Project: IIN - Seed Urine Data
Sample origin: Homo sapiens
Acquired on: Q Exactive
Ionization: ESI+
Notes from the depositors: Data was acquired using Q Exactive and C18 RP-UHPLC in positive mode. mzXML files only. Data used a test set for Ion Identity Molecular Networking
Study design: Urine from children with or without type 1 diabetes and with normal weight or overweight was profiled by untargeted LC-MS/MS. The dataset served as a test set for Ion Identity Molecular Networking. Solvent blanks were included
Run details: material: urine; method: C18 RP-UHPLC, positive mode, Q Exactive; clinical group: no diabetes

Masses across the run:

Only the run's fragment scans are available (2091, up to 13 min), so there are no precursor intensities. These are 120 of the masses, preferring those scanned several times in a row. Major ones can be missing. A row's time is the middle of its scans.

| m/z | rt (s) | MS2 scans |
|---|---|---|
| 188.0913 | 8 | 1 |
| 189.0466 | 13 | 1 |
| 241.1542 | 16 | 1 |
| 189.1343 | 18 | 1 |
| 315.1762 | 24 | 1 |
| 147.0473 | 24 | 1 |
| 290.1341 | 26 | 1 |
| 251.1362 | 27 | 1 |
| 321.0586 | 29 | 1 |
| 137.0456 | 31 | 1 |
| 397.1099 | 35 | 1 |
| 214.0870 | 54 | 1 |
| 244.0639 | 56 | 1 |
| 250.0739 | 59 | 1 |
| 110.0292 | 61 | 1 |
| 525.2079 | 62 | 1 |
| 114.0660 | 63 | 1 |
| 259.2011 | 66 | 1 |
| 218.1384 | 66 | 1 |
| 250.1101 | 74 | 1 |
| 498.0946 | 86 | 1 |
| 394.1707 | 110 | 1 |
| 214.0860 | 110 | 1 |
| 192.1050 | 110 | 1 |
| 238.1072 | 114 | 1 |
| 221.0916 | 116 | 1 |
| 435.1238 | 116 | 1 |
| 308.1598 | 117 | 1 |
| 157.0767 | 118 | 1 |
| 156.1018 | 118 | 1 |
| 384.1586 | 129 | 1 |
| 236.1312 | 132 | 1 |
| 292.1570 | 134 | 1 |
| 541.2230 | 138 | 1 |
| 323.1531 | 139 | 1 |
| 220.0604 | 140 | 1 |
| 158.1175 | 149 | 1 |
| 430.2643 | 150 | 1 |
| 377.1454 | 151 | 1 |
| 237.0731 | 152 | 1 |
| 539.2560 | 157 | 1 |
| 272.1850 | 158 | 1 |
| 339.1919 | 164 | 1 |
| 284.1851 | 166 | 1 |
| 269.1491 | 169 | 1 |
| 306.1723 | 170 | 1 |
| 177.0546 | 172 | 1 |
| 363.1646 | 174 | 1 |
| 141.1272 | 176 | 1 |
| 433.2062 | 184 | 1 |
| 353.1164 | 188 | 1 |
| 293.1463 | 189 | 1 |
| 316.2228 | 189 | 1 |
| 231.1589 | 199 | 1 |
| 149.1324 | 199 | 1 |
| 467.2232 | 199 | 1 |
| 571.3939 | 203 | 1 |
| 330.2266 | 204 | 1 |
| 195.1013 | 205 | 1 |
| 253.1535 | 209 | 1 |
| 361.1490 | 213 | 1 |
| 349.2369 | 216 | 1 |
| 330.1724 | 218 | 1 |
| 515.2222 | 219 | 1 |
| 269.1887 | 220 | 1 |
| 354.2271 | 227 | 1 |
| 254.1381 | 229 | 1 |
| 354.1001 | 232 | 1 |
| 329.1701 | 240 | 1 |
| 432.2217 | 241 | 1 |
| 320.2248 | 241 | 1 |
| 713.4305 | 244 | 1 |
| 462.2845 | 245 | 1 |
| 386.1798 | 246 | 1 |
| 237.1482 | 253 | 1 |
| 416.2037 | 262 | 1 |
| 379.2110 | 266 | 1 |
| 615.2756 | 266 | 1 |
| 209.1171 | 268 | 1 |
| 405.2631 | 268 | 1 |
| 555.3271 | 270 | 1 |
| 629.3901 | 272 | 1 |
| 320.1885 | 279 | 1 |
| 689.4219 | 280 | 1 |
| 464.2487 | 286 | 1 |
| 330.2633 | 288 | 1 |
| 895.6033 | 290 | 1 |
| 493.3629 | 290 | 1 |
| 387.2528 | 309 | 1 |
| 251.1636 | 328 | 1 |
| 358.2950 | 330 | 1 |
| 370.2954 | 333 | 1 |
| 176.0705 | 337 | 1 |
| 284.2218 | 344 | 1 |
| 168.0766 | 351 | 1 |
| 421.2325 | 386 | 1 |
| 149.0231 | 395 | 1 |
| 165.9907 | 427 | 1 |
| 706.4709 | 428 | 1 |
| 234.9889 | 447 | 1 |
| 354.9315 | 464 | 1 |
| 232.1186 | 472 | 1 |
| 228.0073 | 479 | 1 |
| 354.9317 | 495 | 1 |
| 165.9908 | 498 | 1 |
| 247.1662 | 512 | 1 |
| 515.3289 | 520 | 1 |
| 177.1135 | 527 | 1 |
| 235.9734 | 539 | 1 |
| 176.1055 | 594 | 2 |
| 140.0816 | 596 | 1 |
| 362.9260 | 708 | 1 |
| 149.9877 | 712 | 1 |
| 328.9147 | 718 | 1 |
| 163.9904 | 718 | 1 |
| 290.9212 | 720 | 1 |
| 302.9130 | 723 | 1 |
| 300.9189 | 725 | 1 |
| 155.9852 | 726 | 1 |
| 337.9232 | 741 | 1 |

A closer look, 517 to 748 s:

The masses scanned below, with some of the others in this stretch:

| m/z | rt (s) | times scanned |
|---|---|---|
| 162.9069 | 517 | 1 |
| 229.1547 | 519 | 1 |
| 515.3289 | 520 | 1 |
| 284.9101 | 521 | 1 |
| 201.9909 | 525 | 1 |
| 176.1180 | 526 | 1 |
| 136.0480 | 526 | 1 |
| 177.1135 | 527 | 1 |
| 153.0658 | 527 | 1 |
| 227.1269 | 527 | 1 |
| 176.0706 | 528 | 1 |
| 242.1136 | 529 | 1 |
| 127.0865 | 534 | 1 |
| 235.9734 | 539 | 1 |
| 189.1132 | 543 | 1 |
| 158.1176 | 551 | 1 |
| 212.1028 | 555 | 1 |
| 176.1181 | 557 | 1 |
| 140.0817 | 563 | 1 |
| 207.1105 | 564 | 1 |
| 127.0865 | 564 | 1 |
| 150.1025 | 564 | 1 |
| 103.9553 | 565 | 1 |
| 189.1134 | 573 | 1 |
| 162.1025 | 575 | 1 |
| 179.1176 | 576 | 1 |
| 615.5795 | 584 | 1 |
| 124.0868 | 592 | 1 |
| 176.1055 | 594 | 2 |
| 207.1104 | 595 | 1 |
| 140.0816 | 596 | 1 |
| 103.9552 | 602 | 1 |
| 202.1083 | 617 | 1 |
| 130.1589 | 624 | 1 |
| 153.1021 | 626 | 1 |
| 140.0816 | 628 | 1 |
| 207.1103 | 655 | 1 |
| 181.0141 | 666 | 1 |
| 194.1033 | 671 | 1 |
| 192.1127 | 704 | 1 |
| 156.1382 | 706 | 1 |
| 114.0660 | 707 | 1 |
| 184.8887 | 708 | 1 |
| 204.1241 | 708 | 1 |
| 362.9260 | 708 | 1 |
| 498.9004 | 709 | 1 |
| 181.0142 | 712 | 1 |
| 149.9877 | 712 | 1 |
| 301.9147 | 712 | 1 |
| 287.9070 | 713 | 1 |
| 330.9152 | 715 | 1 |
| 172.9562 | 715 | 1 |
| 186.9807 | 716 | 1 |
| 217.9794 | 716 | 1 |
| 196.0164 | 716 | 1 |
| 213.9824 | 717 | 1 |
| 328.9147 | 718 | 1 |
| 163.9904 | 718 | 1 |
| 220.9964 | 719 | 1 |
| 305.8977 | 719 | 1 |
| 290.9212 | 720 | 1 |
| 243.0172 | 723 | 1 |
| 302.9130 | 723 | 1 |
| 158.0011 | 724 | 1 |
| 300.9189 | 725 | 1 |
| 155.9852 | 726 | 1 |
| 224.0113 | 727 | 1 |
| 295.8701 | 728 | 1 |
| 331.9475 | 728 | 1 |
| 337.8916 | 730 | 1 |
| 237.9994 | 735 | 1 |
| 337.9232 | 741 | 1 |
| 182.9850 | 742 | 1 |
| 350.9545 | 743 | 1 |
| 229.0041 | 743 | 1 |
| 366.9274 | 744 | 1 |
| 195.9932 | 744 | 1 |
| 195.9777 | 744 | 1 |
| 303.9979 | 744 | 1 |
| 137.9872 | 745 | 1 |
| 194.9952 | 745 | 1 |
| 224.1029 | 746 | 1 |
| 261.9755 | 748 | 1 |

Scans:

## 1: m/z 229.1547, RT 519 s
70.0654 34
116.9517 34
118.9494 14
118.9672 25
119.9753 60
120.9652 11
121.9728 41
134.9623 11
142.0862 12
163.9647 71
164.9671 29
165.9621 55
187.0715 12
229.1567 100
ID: By mass alone: 142.0862 C7H12NO2+, 70.0654 C4H8N+. Commonly read as 70.0654 (proline immonium), though other structures fit.

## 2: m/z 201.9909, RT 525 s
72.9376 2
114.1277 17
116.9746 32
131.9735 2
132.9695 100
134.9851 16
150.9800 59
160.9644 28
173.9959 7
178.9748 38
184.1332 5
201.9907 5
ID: Likely inorganic or metal-containing ion.

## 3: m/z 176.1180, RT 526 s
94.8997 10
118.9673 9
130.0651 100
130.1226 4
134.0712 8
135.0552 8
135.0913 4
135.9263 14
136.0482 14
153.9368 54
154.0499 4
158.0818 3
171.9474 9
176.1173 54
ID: Tentative composition C10H14N3+.
Chance of each structure for C10H13N3 [M+H]+:
- N'-(1H-indol-3-ylmethyl)methanediamine, NCNCc1c[nH]c2ccccc12 32%
- 1-(1H-indol-3-ylmethyl)-1-methylhydrazine, CN(N)Cc1c[nH]c2ccccc12 8%
- 1-(1H-indol-3-ylmethyl)-2-methylhydrazine, CNNCc1c[nH]c2ccccc12 4%
- not listed 56%
Peak formulas, by exact mass:
- 130.0651 C9H8N+ (CH6N2 lost)
- 134.0712 C7H8N3+ (C3H6 lost)
- 135.0913 C8H11N2+ (C2H3N lost)
- 176.1173 C10H14N3+ precursor

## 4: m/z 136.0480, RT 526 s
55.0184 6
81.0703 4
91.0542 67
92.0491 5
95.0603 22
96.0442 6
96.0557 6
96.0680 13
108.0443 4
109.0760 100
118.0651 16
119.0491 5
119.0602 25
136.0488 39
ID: By mass alone: 55.0184 C3H3O+.

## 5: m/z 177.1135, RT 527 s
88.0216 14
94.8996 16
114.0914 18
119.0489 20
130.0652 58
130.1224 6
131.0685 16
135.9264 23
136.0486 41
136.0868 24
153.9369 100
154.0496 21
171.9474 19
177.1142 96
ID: Tentative composition C9H13N4+. This spectrum alone may not be enough to confirm it.

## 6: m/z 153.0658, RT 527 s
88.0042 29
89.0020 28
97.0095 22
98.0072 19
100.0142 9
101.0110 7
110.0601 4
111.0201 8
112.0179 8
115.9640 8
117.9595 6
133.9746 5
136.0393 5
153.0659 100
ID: Tentative composition C7H9N2O2+.

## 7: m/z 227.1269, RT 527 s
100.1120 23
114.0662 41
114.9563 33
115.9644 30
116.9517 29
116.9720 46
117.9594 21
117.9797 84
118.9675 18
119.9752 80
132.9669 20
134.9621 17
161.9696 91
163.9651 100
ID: Tentative composition C12H19O4+. This spectrum alone may not be enough to confirm it. Much of the strong signal is not assigned to this ion.

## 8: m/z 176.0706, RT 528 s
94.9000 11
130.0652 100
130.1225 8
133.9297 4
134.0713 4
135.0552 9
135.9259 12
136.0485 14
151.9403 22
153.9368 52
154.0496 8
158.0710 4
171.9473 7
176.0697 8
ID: Tentatively Indole-3-acetic acid, O=C(O)Cc1c[nH]c2ccccc12 (C10H9NO2, [M+H]+).

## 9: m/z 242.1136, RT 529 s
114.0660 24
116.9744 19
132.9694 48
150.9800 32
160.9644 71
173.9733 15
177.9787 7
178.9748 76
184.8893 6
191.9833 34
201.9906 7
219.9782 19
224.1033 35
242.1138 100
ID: Likely inorganic or metal-containing ion.

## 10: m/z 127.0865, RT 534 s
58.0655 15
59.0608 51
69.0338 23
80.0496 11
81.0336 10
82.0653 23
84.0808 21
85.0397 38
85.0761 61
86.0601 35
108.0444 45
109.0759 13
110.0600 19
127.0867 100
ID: Composition C6H11N2O+; not identified further.
Peak formulas, by exact mass:
- 58.0655 C3H8N+ (C3H3NO lost)
- 59.0608 C2H7N2+ (C4H4O lost)
- 69.0338 C4H5O+ (C2H6N2 lost)
- 80.0496 C5H6N+ (CH5NO lost)
- 81.0336 C5H5O+ (CH6N2 lost)
- 82.0653 C5H8N+ (CH3NO lost)
- 84.0808 C5H10N+ (HNCO lost)
- 85.0397 C3H5N2O+ (C3H6 lost)
- 85.0761 C4H9N2+ (C2H2O lost)
- 86.0601 C4H8NO+ (C2H3N lost)
- 109.0759 C6H9N2+ (H2O lost)
- 110.0600 C6H8NO+ (NH3 lost)
- 127.0867 C6H11N2O+ precursor

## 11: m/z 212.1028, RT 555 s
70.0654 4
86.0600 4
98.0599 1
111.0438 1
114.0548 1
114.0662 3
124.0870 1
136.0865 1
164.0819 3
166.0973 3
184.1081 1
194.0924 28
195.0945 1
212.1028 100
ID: Ion C9H14N3O3+, likely [M+H]+ of C9H13N3O3; structure open.
Peak formulas, by exact mass:
- 70.0654 C4H8N+
- 86.0600 C4H8NO+
- 114.0662 C4H8N3O+ (C5H6O2 lost)
- 164.0819 C8H10N3O+ (CH4O2 lost)
- 166.0973 C8H12N3O+ (CH2O2 lost)
- 194.0924 C9H12N3O2+ (H2O lost)
- 212.1028 C9H14N3O3+ precursor

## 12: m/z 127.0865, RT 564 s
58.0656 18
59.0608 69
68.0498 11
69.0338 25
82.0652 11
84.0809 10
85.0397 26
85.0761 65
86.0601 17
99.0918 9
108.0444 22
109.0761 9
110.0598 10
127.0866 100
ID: Composition C6H11N2O+; not identified further.
Peak formulas, by exact mass:
- 58.0656 C3H8N+ (C3H3NO lost)
- 59.0608 C2H7N2+ (C4H4O lost)
- 68.0498 C4H6N+ (C2H5NO lost)
- 69.0338 C4H5O+ (C2H6N2 lost)
- 82.0652 C5H8N+ (CH3NO lost)
- 84.0809 C5H10N+ (HNCO lost)
- 85.0397 C3H5N2O+ (C3H6 lost)
- 85.0761 C4H9N2+ (C2H2O lost)
- 86.0601 C4H8NO+ (C2H3N lost)
- 99.0918 C5H11N2+ (CO lost)
- 109.0761 C6H9N2+ (H2O lost)
- 110.0598 C6H8NO+ (NH3 lost)
- 127.0866 C6H11N2O+ precursor

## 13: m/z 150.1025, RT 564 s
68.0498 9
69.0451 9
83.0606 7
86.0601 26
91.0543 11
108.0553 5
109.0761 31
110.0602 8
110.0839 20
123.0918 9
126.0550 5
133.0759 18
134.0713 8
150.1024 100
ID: Composition C8H12N3+; not identified further.
Peak formulas, by exact mass:
- 68.0498 C4H6N+ (C4H6N2 lost)
- 69.0451 C3H5N2+ (C5H7N lost)
- 83.0606 C4H7N2+ (C4H5N lost)
- 91.0543 C7H7+ (CH5N3 lost)
- 108.0553 C5H6N3+ (C3H6 lost)
- 109.0761 C6H9N2+ (C2H3N lost)
- 123.0918 C7H11N2+ (HCN lost)
- 133.0759 C8H9N2+ (NH3 lost)
- 134.0713 C7H8N3+ (CH4 lost)
- 150.1024 C8H12N3+ precursor

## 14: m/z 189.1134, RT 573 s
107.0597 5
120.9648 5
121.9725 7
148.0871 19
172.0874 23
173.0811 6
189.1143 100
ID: Composition C10H13N4+; not identified further.
Peak formulas, by exact mass:
- 107.0597 C6H7N2+ (C4H6N2 lost)
- 148.0871 C8H10N3+ (C2H3N lost)
- 172.0874 C10H10N3+ (NH3 lost)
- 173.0811 C9H9N4+ (CH4 lost)
- 189.1143 C10H13N4+ precursor

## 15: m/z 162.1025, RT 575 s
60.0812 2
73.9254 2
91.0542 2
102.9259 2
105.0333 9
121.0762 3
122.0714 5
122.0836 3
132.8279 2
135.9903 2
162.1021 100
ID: Composition C9H12N3+; not identified further. A better scan would help confirm this.

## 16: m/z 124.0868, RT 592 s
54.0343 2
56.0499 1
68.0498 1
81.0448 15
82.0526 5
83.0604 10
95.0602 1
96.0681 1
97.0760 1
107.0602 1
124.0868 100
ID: Composition C6H10N3+; not identified further.
Peak formulas, by exact mass:
- 54.0343 C3H4N+ (C3H6N2 lost)
- 56.0499 C3H6N+ (C3H4N2 lost)
- 68.0498 C4H6N+ (C2H4N2 lost)
- 81.0448 C4H5N2+ (C2H5N lost)
- 83.0604 C4H7N2+ (C2H3N lost)
- 95.0602 C5H7N2+ (CH3N lost)
- 97.0760 C5H9N2+ (HCN lost)
- 107.0602 C6H7N2+ (NH3 lost)
- 124.0868 C6H10N3+ precursor

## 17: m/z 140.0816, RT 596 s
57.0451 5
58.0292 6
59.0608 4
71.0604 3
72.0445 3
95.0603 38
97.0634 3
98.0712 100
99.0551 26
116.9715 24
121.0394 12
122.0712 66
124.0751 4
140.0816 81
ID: Ion C6H10N3O+, likely [M+H]+ of C6H9N3O; structure open. Class: Organonitrogen compounds.
Peak formulas, by exact mass:
- 57.0451 C2H5N2+ (C4H5NO lost)
- 58.0292 C2H4NO+ (C4H6N2 lost)
- 95.0603 C5H7N2+ (CH3NO lost)
- 98.0712 C4H8N3+ (C2H2O lost)
- 99.0551 C4H7N2O+ (C2H3N lost)
- 122.0712 C6H8N3+ (H2O lost)
- 140.0816 C6H10N3O+ precursor

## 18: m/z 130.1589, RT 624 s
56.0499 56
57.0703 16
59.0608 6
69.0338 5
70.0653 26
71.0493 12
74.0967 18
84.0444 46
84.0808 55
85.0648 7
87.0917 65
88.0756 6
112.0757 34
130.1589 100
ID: Composition C8H20N+; not identified further.

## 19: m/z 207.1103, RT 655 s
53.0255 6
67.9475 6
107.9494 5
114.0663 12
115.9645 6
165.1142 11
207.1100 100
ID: Tentative composition C9H16N2NaO2+. This ion alone may not settle the call.

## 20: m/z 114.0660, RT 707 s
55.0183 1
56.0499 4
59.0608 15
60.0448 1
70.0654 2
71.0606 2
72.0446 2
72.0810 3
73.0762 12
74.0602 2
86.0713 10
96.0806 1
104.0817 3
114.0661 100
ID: Tentative composition C4H8N3O+.
Peak formulas, by exact mass:
- 55.0183 C3H3O+ (CH5N3 lost)
- 56.0499 C3H6N+ (CH2N2O lost)
- 59.0608 C2H7N2+ (C2HNO lost)
- 60.0448 C2H6NO+ (C2H2N2 lost)
- 71.0606 C3H7N2+ (HNCO lost)
- 72.0446 C3H6NO+ (CH2N2 lost)
- 74.0602 C3H8NO+ (CN2 lost)
- 86.0713 C3H8N3+ (CO lost)
- 114.0661 C4H8N3O+ precursor

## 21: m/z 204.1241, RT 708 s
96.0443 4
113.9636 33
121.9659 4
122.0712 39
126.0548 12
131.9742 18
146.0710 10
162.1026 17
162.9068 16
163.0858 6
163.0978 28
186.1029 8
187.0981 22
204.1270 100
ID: Losses from the precursor: NH3 to 187.0981. By mass alone: 146.0710 C8H8N3+, 122.0712 C6H8N3+.

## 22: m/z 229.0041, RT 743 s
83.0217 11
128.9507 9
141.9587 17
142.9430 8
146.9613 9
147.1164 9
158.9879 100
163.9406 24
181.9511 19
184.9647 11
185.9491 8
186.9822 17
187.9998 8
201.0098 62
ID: Losses from the precursor: CO to 201.0098.

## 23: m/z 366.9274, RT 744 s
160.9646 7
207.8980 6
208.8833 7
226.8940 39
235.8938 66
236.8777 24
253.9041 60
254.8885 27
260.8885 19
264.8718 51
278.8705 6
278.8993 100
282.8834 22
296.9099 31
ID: Likely inorganic or metal-containing ion.

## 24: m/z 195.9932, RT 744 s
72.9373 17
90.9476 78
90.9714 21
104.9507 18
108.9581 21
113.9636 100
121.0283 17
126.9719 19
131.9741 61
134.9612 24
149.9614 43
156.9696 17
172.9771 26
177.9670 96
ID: Likely inorganic or metal-containing ion.

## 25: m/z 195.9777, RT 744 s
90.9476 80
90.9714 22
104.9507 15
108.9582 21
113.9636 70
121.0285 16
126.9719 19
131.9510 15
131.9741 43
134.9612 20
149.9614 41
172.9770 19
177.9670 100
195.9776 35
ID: Likely inorganic or metal-containing ion.

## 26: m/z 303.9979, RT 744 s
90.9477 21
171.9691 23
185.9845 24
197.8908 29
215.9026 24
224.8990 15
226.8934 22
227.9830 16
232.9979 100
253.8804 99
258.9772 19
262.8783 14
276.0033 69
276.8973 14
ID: Likely inorganic or metal-containing ion.

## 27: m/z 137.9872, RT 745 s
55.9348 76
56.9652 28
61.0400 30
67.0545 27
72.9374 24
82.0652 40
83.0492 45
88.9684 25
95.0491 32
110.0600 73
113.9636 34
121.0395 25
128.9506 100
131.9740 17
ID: Likely inorganic or metal-containing ion. A better scan would help confirm this.

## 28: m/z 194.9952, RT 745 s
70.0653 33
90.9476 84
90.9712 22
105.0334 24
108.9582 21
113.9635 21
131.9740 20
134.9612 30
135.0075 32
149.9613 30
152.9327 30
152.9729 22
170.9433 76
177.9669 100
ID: Likely inorganic or metal-containing ion.

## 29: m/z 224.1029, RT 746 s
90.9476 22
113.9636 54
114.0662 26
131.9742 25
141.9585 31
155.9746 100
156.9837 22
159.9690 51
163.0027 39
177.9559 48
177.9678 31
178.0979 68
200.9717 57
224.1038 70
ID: Tentative composition C10H14N3O3+. This spectrum alone may not be enough to confirm it. Much of the strong signal is not assigned to this ion.

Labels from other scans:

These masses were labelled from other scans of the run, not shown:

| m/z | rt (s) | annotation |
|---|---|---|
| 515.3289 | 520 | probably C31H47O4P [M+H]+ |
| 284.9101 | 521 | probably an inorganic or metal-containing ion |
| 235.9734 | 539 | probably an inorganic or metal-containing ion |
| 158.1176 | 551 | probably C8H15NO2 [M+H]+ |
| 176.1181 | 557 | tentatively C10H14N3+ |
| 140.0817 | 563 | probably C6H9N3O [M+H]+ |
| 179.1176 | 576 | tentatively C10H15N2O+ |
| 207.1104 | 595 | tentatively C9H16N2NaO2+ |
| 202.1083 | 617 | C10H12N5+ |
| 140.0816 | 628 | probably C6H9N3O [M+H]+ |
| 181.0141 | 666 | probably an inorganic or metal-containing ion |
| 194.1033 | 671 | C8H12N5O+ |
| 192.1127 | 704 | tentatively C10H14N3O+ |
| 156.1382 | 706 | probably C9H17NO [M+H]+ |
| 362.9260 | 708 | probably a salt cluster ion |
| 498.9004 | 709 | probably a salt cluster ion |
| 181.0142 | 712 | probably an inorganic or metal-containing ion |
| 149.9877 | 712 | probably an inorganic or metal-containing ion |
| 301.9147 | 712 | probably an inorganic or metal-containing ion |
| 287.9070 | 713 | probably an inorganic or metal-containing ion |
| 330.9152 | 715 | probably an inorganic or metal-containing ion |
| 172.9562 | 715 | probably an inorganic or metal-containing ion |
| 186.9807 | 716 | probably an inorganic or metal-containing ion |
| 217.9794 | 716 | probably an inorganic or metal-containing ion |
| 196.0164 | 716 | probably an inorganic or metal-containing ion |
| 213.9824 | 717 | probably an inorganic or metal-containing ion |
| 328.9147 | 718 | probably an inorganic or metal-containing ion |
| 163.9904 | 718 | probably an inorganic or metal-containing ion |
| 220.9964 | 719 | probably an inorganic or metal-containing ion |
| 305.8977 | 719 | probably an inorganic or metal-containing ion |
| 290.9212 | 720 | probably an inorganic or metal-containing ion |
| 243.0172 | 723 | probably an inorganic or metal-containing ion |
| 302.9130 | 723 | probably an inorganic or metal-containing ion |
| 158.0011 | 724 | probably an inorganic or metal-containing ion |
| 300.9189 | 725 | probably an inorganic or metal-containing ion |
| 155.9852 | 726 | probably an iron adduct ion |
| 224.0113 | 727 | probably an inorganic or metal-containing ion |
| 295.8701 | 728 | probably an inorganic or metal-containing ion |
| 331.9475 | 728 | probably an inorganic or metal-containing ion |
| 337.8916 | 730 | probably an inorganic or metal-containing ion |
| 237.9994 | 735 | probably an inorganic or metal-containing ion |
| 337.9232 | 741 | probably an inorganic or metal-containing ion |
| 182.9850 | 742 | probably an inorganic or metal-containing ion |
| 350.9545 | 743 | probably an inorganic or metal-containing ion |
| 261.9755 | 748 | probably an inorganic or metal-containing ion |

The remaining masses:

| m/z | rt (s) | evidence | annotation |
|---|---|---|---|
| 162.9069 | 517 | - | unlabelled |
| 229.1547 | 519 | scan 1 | unlabelled |
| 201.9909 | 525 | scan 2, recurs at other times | probably an inorganic or metal-containing ion (perhaps background, or a peak's tail) |
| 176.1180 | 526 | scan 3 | tentatively C10H14N3+ |
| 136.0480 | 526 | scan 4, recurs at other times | unlabelled (perhaps background, or a peak's tail) |
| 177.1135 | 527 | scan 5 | tentatively C9H13N4+ |
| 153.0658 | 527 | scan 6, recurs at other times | tentatively C7H9N2O2+ (perhaps background, or a peak's tail) |
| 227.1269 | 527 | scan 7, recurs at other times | tentatively C12H19O4+ (the spectrum may be mixed) (perhaps background, or a peak's tail) |
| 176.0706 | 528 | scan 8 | tentatively Indole-3-acetic acid, C10H9NO2 [M+H]+ |
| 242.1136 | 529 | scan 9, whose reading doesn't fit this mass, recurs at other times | unlabelled (perhaps background, or a peak's tail) |
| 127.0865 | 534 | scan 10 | C6H11N2O+ |
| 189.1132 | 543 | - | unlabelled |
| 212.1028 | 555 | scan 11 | probably C9H13N3O3 [M+H]+ |
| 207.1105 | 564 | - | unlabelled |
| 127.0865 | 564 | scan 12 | C6H11N2O+ |
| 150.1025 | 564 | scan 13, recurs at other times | C8H12N3+ (perhaps background, or a peak's tail) |
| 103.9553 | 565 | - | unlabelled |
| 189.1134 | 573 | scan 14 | C10H13N4+ |
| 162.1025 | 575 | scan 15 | probably C9H12N3+ |
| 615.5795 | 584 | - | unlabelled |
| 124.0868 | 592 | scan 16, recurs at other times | C6H10N3+ (perhaps background, or a peak's tail) |
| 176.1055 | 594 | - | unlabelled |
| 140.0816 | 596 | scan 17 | probably C6H9N3O [M+H]+ |
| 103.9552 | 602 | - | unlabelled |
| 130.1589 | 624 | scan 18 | probably C8H20N+ |
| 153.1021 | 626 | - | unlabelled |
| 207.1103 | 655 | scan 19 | tentatively C9H16N2NaO2+ |
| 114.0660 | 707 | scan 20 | tentatively C4H8N3O+ |
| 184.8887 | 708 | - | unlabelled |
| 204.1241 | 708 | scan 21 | unlabelled |
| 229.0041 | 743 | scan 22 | unlabelled |
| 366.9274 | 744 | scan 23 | probably an inorganic or metal-containing ion |
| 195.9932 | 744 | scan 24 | probably an inorganic or metal-containing ion |
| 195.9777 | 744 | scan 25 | probably an inorganic or metal-containing ion |
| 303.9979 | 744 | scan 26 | probably an inorganic or metal-containing ion |
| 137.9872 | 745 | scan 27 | probably an inorganic or metal-containing ion |
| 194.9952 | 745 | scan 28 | probably an inorganic or metal-containing ion |
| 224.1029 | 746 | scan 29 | tentatively C10H14N3O3+ (the spectrum may be mixed) |